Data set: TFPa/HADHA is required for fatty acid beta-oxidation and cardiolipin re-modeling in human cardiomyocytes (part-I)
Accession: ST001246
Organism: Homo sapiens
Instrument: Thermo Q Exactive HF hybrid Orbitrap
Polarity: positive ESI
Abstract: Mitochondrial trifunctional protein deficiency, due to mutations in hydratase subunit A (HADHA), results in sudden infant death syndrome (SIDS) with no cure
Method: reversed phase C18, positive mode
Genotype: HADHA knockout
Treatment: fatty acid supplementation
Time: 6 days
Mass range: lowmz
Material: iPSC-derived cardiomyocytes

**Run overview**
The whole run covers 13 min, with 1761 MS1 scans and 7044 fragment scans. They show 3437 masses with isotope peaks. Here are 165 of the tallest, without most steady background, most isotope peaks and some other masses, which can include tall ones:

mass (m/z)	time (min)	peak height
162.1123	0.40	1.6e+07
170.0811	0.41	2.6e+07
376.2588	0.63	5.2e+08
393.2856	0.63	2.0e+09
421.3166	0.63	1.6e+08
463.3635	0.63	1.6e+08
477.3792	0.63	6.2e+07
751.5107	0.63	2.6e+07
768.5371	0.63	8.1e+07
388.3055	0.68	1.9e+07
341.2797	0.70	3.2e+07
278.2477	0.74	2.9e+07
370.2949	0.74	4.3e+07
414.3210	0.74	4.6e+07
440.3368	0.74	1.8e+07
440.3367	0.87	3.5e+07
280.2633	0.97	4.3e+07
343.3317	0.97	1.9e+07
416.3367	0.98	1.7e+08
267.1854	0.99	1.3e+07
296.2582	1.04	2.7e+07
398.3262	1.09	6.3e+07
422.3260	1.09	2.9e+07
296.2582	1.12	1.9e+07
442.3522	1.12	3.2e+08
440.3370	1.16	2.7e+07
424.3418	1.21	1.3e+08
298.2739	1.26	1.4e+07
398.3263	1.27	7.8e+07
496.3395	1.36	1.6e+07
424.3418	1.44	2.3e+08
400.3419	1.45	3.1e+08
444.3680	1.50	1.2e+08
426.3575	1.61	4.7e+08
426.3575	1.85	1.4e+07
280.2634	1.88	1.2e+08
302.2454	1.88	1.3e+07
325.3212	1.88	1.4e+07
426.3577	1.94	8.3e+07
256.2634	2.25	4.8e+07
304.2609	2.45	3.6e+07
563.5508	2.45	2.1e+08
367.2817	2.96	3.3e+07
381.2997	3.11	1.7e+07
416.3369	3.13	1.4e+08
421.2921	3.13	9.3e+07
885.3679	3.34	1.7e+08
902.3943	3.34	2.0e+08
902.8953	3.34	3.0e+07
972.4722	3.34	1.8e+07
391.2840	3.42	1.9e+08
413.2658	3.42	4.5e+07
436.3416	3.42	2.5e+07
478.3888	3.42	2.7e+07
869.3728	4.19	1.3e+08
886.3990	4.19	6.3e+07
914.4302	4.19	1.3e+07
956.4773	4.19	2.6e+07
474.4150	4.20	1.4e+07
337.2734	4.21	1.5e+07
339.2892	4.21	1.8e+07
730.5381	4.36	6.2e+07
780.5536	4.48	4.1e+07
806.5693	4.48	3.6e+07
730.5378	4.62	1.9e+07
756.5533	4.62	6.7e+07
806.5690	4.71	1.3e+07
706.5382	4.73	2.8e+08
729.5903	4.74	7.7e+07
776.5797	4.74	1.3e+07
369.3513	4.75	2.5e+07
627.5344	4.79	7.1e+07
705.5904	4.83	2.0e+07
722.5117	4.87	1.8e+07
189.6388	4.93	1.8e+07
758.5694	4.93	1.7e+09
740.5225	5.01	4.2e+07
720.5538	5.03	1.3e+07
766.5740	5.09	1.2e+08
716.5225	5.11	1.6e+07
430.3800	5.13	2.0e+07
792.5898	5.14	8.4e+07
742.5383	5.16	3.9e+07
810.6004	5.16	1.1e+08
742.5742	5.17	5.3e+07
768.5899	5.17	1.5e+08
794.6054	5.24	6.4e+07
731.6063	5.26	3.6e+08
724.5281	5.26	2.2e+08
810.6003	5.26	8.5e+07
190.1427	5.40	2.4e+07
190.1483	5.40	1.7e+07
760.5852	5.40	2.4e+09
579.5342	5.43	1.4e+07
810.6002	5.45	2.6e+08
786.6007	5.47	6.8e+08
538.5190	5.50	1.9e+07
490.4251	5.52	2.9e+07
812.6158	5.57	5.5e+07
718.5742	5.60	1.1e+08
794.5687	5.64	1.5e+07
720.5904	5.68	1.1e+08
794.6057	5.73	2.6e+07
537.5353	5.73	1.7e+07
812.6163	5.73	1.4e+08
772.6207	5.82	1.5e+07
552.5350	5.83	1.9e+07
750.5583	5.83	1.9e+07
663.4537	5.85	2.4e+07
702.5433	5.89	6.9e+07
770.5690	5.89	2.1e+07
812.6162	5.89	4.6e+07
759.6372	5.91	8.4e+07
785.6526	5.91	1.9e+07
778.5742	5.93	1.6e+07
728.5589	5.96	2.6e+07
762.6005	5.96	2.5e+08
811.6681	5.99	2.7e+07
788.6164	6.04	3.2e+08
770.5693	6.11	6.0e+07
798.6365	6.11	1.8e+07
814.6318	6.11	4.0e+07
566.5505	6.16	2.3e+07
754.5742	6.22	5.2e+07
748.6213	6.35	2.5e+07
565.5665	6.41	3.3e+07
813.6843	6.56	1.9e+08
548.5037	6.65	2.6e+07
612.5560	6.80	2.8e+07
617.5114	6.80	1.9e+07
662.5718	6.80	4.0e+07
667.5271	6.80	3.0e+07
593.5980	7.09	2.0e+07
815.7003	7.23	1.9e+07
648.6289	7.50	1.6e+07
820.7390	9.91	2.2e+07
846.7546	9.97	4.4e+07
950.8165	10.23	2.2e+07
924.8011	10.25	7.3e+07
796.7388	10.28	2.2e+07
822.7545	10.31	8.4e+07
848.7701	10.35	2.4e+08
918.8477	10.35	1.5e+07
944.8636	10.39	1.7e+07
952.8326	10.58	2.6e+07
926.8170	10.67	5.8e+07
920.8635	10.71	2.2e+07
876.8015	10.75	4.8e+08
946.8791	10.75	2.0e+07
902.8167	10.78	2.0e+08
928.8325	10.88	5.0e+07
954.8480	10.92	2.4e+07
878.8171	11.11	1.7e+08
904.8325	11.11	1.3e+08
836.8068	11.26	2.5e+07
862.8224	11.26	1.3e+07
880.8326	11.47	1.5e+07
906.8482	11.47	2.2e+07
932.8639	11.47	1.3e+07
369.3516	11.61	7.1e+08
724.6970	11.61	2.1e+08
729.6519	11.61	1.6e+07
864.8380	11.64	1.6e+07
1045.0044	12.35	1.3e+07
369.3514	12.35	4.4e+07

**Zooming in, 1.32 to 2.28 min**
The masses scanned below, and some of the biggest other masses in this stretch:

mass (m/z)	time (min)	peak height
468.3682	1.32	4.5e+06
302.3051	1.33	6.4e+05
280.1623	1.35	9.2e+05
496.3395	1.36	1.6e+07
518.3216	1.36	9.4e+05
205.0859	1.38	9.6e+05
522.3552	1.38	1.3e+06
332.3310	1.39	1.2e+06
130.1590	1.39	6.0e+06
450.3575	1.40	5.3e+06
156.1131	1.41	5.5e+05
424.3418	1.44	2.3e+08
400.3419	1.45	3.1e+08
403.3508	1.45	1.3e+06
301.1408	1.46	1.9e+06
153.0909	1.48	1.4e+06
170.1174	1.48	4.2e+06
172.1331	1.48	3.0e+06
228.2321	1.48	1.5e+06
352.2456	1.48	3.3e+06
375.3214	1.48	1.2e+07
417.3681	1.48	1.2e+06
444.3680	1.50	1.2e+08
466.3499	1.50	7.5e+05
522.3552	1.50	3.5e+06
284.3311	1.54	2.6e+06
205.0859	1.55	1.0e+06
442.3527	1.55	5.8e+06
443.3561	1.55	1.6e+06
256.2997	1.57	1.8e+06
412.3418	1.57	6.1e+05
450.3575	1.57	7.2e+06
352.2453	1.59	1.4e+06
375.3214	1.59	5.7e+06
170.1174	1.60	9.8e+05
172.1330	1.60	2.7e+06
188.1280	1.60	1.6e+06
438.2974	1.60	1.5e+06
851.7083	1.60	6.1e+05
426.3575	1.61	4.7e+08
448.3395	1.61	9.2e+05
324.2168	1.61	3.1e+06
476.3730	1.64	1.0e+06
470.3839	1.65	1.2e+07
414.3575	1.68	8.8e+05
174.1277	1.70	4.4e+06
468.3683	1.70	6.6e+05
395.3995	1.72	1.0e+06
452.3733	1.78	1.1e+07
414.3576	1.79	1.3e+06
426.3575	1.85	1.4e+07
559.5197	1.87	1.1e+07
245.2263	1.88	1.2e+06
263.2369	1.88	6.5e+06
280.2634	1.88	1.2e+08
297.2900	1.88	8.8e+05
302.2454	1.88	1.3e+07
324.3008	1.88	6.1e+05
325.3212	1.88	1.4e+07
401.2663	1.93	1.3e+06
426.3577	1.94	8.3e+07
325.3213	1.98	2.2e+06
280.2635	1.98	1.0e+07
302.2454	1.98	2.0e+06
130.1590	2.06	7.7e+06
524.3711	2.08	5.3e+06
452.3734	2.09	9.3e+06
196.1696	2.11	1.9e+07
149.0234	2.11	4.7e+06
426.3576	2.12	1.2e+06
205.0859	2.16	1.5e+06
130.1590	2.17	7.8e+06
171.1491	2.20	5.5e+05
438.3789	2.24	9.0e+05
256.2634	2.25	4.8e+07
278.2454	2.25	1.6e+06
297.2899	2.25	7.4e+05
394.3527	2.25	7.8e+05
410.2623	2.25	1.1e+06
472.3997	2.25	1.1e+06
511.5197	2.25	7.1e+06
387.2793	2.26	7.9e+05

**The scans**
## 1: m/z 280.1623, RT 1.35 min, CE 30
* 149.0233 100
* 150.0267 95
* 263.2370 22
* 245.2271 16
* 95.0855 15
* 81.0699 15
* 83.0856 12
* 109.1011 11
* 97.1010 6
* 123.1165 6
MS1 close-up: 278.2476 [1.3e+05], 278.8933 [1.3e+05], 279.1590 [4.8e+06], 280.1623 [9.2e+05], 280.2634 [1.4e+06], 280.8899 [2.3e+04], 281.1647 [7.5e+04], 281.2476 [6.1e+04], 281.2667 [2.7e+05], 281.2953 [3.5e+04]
Tentatively Dibutyl phthalate, CCCCOC(=O)c1ccccc1C(=O)OCCCC or a related isomer (C16H22O4, [M+H]+). The selected precursor is its M+1 isotope peak. Estimated probability 0.54. The spectrum may be mixed.

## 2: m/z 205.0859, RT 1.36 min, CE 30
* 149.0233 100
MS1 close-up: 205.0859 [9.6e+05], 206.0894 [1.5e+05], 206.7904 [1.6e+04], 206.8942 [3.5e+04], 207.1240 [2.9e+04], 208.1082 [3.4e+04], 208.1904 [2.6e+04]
Composition C12H13O3+; not identified further. Estimated probability 0.99.
Peaks:
  149.0233: C8H5O3+

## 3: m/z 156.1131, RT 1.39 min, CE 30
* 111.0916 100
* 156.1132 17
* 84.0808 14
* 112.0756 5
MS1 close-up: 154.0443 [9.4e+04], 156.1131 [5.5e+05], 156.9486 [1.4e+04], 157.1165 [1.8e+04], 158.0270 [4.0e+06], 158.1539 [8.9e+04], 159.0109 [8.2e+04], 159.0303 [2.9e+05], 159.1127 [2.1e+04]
Likely formula C7H13N3O ([M+H]+, ion C7H14N3O+). Estimated probability 0.71.
Peaks:
  84.0808: C5H10N+
  111.0916: C6H11N2+
  112.0756: C6H10NO+
  156.1132: precursor

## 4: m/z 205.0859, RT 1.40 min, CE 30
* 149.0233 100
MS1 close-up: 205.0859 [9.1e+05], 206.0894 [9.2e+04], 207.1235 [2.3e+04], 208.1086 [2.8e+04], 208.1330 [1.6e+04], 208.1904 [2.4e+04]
Composition C12H13O3+; not identified further. Estimated probability 0.99.
Peaks:
  149.0233: C8H5O3+

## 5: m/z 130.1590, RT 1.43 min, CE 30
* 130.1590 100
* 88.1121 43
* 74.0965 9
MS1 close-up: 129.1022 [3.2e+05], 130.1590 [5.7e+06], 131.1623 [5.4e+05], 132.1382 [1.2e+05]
Composition C8H20N+; not identified further. Estimated probability 1.00.
Peaks:
  74.0965: C4H12N+
  88.1121: C5H14N+
  130.1590: precursor

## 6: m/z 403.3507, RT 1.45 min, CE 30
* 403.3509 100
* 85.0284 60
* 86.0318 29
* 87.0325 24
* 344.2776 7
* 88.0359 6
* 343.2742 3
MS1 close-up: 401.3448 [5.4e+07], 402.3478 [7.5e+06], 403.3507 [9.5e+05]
Neutral losses: C3H9N to 344.2776. Fragments with one fitting formula: 85.0284 C4H5O2+.

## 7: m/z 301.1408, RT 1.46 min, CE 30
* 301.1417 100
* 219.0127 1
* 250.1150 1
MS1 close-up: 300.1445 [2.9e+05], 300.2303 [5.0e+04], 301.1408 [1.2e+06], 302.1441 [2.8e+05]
Composition C16H22NaO4+; not identified further. This ion alone may not settle the call.

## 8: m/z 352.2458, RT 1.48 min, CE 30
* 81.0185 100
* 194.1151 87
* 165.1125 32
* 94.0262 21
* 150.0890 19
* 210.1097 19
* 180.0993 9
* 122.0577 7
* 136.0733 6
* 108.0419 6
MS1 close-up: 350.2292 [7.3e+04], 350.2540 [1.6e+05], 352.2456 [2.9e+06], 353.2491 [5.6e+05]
Likely formula C18H35NO4 ([M+Na]+, ion C18H35NNaO4+). Estimated probability 0.78.
Ranked candidates for C18H35NO4 [M+Na]+:
  CCCCCCCCC1OOC(CCCCCCCC(N)=O)O1 (in silico) (19%)
  not listed (81%)
Peaks:
  94.0262: C3H5NNaO+
  108.0419: C4H7NNaO+
  122.0577: C5H9NNaO+
  136.0733: C6H11NNaO+
  150.0890: C7H13NNaO+
  165.1125: C7H17O4+
  180.0993: C8H15NNaO2+
  194.1151: C9H17NNaO2+
  210.1097: C9H17NNaO3+

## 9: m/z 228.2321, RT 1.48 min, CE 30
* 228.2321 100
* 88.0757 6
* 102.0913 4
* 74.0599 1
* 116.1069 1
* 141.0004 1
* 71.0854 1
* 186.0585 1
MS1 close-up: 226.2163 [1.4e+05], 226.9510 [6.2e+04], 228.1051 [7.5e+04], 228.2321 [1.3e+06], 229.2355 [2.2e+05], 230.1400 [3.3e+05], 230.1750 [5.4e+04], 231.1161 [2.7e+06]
Likely Tetradecanamide, CCCCCCCCCCCCCC(N)=O or a close isomer (C14H29NO, [M+H]+). Estimated probability 0.88. Class: Fatty Acyls.
Peaks:
  71.0854: C5H11+
  74.0599: C3H8NO+
  88.0757: C4H10NO+
  102.0913: C5H12NO+
  116.1069: C6H14NO+
  228.2321: precursor

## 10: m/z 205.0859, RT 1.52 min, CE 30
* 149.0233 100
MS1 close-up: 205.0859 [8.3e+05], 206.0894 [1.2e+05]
Composition C12H13O3+; not identified further. Estimated probability 0.99.
Peaks:
  149.0233: C8H5O3+

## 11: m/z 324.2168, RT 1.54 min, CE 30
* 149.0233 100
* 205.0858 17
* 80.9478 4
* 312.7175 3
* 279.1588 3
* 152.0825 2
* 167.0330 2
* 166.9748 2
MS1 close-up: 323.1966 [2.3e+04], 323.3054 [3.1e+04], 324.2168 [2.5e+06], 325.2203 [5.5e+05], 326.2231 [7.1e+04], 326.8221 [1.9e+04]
Likely formula C18H26O4 ([M+NH4]+, ion C18H30NO4+). Estimated probability 0.97. Class: Benzene and substituted derivatives.
Ranked candidates for C18H26O4 [M+NH4]+:
  1-O-butyl 2-O-hexyl benzene-1,2-dicarboxylate, CCCCCCOC(=O)c1ccccc1C(=O)OCCCC (18%)
  not listed (82%)
Peaks:
  149.0233: C8H5O3+

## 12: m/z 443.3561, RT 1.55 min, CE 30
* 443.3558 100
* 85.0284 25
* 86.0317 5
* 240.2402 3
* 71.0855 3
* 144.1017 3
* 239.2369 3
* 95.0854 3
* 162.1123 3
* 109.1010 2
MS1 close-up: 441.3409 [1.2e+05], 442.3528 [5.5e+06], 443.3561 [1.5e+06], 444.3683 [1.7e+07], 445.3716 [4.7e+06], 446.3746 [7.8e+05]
Likely the lipid CAR 18:1;O (C25H47NO5, [M+H]+). The selected precursor is its M+1 isotope peak. Estimated probability 0.87.

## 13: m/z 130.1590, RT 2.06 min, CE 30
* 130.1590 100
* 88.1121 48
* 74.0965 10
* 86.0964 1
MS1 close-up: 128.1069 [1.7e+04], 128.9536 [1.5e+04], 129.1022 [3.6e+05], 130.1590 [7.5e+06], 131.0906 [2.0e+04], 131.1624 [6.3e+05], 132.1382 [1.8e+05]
Composition C8H20N+; not identified further. Estimated probability 1.00.
Peaks:
  74.0965: C4H12N+
  88.1121: C5H14N+
  130.1590: precursor

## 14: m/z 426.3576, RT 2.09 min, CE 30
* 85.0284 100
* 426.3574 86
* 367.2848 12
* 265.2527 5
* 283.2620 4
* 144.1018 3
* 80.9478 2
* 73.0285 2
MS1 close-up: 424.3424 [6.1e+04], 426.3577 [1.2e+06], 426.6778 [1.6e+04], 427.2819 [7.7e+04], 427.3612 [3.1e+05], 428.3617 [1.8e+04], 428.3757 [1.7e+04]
Composition C25H48NO4+; not identified further. Estimated probability 1.00.
Peaks:
  85.0284: C4H5O2+
  265.2527: C18H33O+
  367.2848: C22H39O4+
  426.3574: precursor

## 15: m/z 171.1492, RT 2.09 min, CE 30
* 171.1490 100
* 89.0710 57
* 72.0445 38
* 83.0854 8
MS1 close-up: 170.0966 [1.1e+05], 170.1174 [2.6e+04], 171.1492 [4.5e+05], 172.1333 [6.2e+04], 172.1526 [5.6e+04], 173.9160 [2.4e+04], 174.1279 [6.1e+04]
Likely formula C9H18N2O ([M+H]+, ion C9H19N2O+). Estimated probability 0.90.
Ranked candidates for C9H18N2O [M+H]+:
  3-Cyclohexyl-1,1-dimethylurea, CN(C)C(=O)NC1CCCCC1 (23%)
  not listed (77%)
Peaks:
  72.0445: C3H6NO+
  83.0854: C6H11+
  89.0710: C3H9N2O+
  171.1490: precursor

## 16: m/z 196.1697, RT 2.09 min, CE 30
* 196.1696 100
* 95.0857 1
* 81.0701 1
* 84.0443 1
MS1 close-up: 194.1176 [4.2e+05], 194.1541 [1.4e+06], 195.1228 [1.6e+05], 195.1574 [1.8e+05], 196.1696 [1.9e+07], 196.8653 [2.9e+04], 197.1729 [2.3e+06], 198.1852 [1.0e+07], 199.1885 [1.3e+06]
Composition C12H22NO+; not identified further. Estimated probability 1.00.
Peaks:
  81.0701: C6H9+
  84.0443: C4H6NO+
  95.0857: C7H11+
  196.1696: precursor

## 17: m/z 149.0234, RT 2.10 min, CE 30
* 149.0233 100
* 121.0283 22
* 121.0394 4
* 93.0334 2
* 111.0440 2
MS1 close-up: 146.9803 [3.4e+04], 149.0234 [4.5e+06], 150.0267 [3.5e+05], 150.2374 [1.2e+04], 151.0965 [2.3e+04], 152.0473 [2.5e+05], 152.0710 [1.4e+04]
Composition C8H5O3+; not identified further. Estimated probability 1.00.
Peaks:
  93.0334: C6H5O+
  121.0283: C7H5O2+
  149.0233: precursor

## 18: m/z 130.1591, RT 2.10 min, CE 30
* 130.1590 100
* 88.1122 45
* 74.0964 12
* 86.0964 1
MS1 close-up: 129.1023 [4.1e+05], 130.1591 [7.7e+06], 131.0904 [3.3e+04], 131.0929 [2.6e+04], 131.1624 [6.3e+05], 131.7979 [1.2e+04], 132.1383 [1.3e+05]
Composition C8H20N+; not identified further. Estimated probability 1.00. Class: Organonitrogen compounds.
Peaks:
  74.0964: C4H12N+
  88.1122: C5H14N+
  130.1590: precursor

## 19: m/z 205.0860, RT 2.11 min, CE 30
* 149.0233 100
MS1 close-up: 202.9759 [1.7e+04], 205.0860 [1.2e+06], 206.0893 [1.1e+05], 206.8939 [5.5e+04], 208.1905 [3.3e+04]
Composition C12H13O3+; not identified further. Estimated probability 0.98.
Peaks:
  149.0233: C8H5O3+

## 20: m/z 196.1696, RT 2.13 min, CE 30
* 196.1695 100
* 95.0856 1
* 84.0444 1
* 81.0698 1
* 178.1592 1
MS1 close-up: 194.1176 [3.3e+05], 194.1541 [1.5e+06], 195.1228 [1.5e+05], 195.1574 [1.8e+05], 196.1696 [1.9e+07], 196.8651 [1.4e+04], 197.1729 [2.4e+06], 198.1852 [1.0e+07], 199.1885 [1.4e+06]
Composition C12H22NO+; not identified further. Estimated probability 0.99.
Peaks:
  81.0698: C6H9+
  84.0444: C4H6NO+
  95.0856: C7H11+
  178.1592: C12H20N+
  196.1695: precursor

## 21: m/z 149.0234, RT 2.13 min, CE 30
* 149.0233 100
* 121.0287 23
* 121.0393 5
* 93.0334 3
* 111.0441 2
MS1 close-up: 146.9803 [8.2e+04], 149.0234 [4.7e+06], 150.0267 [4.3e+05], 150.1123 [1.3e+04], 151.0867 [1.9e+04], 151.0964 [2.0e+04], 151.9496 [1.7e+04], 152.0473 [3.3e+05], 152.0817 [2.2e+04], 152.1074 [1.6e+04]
Composition C8H5O3+; not identified further. Estimated probability 1.00.
Peaks:
  93.0334: C6H5O+
  121.0287: C7H5O2+
  149.0233: precursor

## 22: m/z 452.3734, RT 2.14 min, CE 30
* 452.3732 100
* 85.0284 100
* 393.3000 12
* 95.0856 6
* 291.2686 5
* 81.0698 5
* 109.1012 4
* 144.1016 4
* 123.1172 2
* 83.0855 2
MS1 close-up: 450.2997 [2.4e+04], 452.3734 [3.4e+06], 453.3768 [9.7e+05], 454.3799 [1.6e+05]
acylcarnitine; CAR 20:2; C27H49NO4; [M+H]+.
Peaks:
  81.0698: C6H9+
  85.0284: C4H5O2+
  95.0856: C7H11+
  109.1012: C8H13+
  291.2686: C20H35O+
  393.3000: C24H41O4+
  452.3732: precursor

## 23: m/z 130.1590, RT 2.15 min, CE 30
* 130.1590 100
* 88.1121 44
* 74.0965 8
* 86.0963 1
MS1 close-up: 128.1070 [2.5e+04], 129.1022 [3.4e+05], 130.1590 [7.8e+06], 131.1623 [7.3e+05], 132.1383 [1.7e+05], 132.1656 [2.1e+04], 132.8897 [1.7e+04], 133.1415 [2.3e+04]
Composition C8H20N+; not identified further. Estimated probability 1.00. Class: Organonitrogen compounds.
Peaks:
  74.0965: C4H12N+
  88.1121: C5H14N+
  130.1590: precursor

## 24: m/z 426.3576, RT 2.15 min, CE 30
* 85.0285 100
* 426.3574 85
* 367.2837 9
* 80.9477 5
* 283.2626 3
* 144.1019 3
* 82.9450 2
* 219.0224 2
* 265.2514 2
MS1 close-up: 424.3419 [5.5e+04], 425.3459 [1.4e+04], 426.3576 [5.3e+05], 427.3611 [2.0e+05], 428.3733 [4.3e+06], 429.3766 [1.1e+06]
CAR 18:1, C25H47NO4, [M+H]+; acylcarnitine by its class-specific fragments.
Peaks:
  85.0285: C4H5O2+
  367.2837: C22H39O4+
  426.3574: precursor

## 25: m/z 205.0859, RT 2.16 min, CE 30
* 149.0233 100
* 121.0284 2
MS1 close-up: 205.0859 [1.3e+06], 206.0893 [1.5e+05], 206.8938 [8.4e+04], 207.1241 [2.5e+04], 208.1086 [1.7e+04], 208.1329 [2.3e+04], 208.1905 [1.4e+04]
Composition C12H13O3+; not identified further. Possibly formed in the source. Estimated probability 0.99.
Peaks:
  149.0233: C8H5O3+

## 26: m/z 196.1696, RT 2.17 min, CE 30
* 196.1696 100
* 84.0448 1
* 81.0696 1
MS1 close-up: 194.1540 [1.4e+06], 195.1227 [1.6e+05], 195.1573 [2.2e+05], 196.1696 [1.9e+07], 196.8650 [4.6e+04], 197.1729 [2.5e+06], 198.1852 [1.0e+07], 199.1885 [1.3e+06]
Composition C12H22NO+; not identified further. Estimated probability 0.99.
Ranked candidates for C12H21NO [M+H]+:
  N-prop-2-ynylnonanamide, C#CCNC(=O)CCCCCCCC (7%)
  CCCCCC=CCC1CCC(=O)N1 (in silico) (3%)
  not listed (90%)
Peaks:
  81.0696: C6H9+
  84.0448: C4H6NO+
  196.1696: precursor

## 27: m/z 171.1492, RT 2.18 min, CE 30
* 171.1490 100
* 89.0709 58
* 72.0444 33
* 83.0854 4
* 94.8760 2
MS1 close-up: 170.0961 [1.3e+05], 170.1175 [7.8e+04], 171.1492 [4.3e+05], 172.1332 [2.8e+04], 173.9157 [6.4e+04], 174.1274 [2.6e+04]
Likely formula C9H18N2O ([M+H]+, ion C9H19N2O+). Estimated probability 0.90.
Ranked candidates for C9H18N2O [M+H]+:
  3-Cyclohexyl-1,1-dimethylurea, CN(C)C(=O)NC1CCCCC1 (23%)
  not listed (77%)
Peaks:
  72.0444: C3H6NO+
  83.0854: C6H11+
  89.0709: C3H9N2O+
  171.1490: precursor

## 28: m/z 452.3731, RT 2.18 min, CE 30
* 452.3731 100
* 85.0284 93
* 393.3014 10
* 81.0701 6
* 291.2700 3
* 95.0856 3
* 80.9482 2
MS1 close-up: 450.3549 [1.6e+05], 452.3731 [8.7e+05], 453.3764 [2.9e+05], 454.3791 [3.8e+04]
Lipid: CAR 20:2 (C27H49NO4, [M+H]+).
Peaks:
  81.0701: C6H9+
  85.0284: C4H5O2+
  452.3731: precursor

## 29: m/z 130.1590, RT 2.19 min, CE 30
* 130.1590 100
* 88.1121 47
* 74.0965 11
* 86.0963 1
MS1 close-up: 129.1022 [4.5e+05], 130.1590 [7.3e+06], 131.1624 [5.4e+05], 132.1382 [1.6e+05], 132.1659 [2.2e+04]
Composition C8H20N+; not identified further. Estimated probability 1.00. Class: Organonitrogen compounds. Possibly formed in the source.
Peaks:
  74.0965: C4H12N+
  88.1121: C5H14N+
  130.1590: precursor

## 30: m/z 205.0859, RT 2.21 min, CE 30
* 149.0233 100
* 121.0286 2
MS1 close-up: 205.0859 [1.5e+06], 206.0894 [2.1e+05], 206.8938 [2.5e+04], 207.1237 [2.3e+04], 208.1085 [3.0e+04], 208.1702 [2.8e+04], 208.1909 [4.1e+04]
Composition C12H13O3+; not identified further. Possibly formed in the source. Estimated probability 0.99.
Peaks:
  149.0233: C8H5O3+

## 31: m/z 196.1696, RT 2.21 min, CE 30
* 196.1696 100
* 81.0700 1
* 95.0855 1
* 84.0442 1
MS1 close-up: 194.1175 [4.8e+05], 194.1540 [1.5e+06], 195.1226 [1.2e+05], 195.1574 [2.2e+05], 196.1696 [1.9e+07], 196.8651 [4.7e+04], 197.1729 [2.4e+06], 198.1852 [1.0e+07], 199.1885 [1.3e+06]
Composition C12H22NO+; not identified further. Estimated probability 1.00.
Peaks:
  81.0700: C6H9+
  84.0442: C4H6NO+
  95.0855: C7H11+
  196.1696: precursor

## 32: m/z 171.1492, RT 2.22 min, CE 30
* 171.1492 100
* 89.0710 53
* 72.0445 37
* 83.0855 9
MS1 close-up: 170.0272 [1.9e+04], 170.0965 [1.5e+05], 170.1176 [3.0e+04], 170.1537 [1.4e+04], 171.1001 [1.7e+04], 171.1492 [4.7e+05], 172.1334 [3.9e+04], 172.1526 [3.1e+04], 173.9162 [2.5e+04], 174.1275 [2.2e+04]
Likely formula C9H18N2O ([M+H]+, ion C9H19N2O+). Estimated probability 0.90.
Ranked candidates for C9H18N2O [M+H]+:
  3-Cyclohexyl-1,1-dimethylurea, CN(C)C(=O)NC1CCCCC1 (23%)
  not listed (77%)
Peaks:
  72.0445: C3H6NO+
  83.0855: C6H11+
  89.0710: C3H9N2O+
  171.1492: precursor

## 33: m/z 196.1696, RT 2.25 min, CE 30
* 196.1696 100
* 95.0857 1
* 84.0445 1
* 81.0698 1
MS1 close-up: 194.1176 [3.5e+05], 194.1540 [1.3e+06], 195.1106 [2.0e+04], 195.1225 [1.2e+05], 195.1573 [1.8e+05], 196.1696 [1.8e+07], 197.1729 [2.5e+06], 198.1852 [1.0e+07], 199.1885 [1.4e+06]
Composition C12H22NO+; not identified further. Estimated probability 1.00.
Peaks:
  81.0698: C6H9+
  84.0445: C4H6NO+
  95.0857: C7H11+
  196.1696: precursor

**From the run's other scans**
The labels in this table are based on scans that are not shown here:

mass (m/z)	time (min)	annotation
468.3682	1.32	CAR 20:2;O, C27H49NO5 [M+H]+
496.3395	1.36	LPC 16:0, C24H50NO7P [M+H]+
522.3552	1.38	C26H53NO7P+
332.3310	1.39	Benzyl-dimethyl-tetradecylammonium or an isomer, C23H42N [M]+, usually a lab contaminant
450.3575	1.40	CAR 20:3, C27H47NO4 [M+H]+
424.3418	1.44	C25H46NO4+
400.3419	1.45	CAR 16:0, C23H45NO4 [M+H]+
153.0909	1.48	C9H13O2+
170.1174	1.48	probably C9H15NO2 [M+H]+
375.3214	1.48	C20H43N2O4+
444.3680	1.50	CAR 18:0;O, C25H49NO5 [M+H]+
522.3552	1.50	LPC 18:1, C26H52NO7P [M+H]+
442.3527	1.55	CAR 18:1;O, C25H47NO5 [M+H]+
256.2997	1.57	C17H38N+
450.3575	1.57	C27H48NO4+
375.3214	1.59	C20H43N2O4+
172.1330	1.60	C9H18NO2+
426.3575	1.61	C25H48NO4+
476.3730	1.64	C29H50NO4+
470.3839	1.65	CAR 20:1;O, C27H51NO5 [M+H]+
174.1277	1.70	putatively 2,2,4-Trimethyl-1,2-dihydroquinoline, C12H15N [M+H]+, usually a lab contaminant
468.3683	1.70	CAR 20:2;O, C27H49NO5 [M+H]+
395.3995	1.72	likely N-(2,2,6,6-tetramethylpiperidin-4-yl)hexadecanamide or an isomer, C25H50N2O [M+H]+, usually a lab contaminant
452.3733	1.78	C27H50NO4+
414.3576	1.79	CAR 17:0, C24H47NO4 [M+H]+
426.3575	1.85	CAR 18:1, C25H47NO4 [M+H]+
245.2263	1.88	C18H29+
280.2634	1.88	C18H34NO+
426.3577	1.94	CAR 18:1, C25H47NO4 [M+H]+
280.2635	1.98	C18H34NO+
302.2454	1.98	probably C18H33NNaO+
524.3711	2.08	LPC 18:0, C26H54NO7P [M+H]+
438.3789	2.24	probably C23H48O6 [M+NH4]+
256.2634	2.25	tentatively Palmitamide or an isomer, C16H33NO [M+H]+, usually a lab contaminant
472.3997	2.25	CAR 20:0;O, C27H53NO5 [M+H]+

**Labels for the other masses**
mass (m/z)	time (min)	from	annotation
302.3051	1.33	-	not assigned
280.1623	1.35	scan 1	perhaps an isotope peak of C16H23O4+
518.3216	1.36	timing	probably [M+Na]+ of the molecule that gives 496.3395 (LPC 16:0)
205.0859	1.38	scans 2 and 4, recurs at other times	C12H13O3+ (perhaps background, or a peak's tail)
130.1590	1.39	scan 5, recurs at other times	C8H20N+ (perhaps background, or a peak's tail)
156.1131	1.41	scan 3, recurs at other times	probably C7H13N3O [M+H]+ (perhaps background, or a peak's tail)
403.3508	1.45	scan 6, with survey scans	probably an isotope peak of 400.3419
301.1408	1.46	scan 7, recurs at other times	probably C16H22NaO4+ (perhaps background, or a peak's tail)
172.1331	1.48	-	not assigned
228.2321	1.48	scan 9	likely Tetradecanamide or an isomer, C14H29NO [M+H]+, usually a lab contaminant
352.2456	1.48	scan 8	probably C18H35NO4 [M+Na]+
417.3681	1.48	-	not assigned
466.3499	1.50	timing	probably [M+Na]+ of the molecule that gives 444.3680 (CAR 18:0;O)
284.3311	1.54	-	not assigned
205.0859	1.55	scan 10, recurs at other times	C12H13O3+ (perhaps background, or a peak's tail)
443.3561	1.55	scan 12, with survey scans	probably an isotope peak of 442.3527
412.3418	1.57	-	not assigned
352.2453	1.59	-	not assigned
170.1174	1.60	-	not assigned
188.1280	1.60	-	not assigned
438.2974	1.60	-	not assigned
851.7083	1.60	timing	probably [2M+H]+ of the molecule that gives 426.3575 (C25H47NO4)
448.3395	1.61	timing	probably [M+Na]+ of the molecule that gives 426.3575 (C25H47NO4)
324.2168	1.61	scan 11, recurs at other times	probably C18H26O4 [M+NH4]+ (perhaps background, or a peak's tail)
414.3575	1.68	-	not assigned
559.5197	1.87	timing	probably [2M+H]+ of the molecule that gives 280.2634 (C18H33NO)
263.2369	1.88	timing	probably [M+H-NH3]+ of the molecule that gives 280.2634 (C18H33NO)
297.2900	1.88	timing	probably [M+NH4]+ of the molecule that gives 280.2634 (C18H33NO)
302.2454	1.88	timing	probably [M+Na]+ of the molecule that gives 280.2634 (C18H33NO)
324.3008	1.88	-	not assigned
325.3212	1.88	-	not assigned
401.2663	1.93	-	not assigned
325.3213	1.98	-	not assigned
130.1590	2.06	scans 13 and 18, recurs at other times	C8H20N+ (perhaps background, or a peak's tail)
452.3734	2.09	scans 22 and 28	CAR 20:2, C27H49NO4 [M+H]+
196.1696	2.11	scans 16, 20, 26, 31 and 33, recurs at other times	C12H22NO+ (perhaps background, or a peak's tail)
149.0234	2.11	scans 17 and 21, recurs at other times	C8H5O3+ (perhaps background, or a peak's tail)
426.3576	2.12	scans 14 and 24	CAR 18:1, C25H47NO4 [M+H]+
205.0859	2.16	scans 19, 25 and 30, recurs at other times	C12H13O3+ (perhaps background, or a peak's tail)
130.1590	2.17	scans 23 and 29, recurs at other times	C8H20N+ (perhaps background, or a peak's tail)
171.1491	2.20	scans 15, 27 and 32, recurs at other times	probably C9H18N2O [M+H]+ (perhaps background, or a peak's tail)
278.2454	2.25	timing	probably [M+Na]+ of the molecule that gives 256.2634 (tentatively Palmitamide or an isomer), usually a lab contaminant
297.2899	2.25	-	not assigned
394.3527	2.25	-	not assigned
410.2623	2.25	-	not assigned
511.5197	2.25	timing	probably [2M+H]+ of the molecule that gives 256.2634 (tentatively Palmitamide or an isomer), usually a lab contaminant
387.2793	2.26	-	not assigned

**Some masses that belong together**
- At 1.36 min, 2 masses probably come from one molecule, LPC 16:0 (C24H50NO7P): 496.3395 [M+H]+ and 518.3216 [M+Na]+.
- At 1.50 min, 2 masses probably come from one molecule, CAR 18:0;O (C25H49NO5): 444.3680 [M+H]+ and 466.3499 [M+Na]+.
- At 1.61 min, 3 masses probably come from one molecule, C25H47NO4: 426.3575 [M+H]+, 448.3395 [M+Na]+ and 851.7083 [2M+H]+.
- At 1.88 min, 5 masses probably come from one molecule, C18H33NO: 280.2634 [M+H]+, 302.2454 [M+Na]+, 297.2900 [M+NH4]+, 559.5197 [2M+H]+ and 263.2369 [M+H-NH3]+.
- At 2.25 min, 3 masses probably come from one molecule, tentatively Palmitamide or an isomer (C16H33NO), usually a lab contaminant: 256.2634 [M+H]+, 278.2454 [M+Na]+ and 511.5197 [2M+H]+.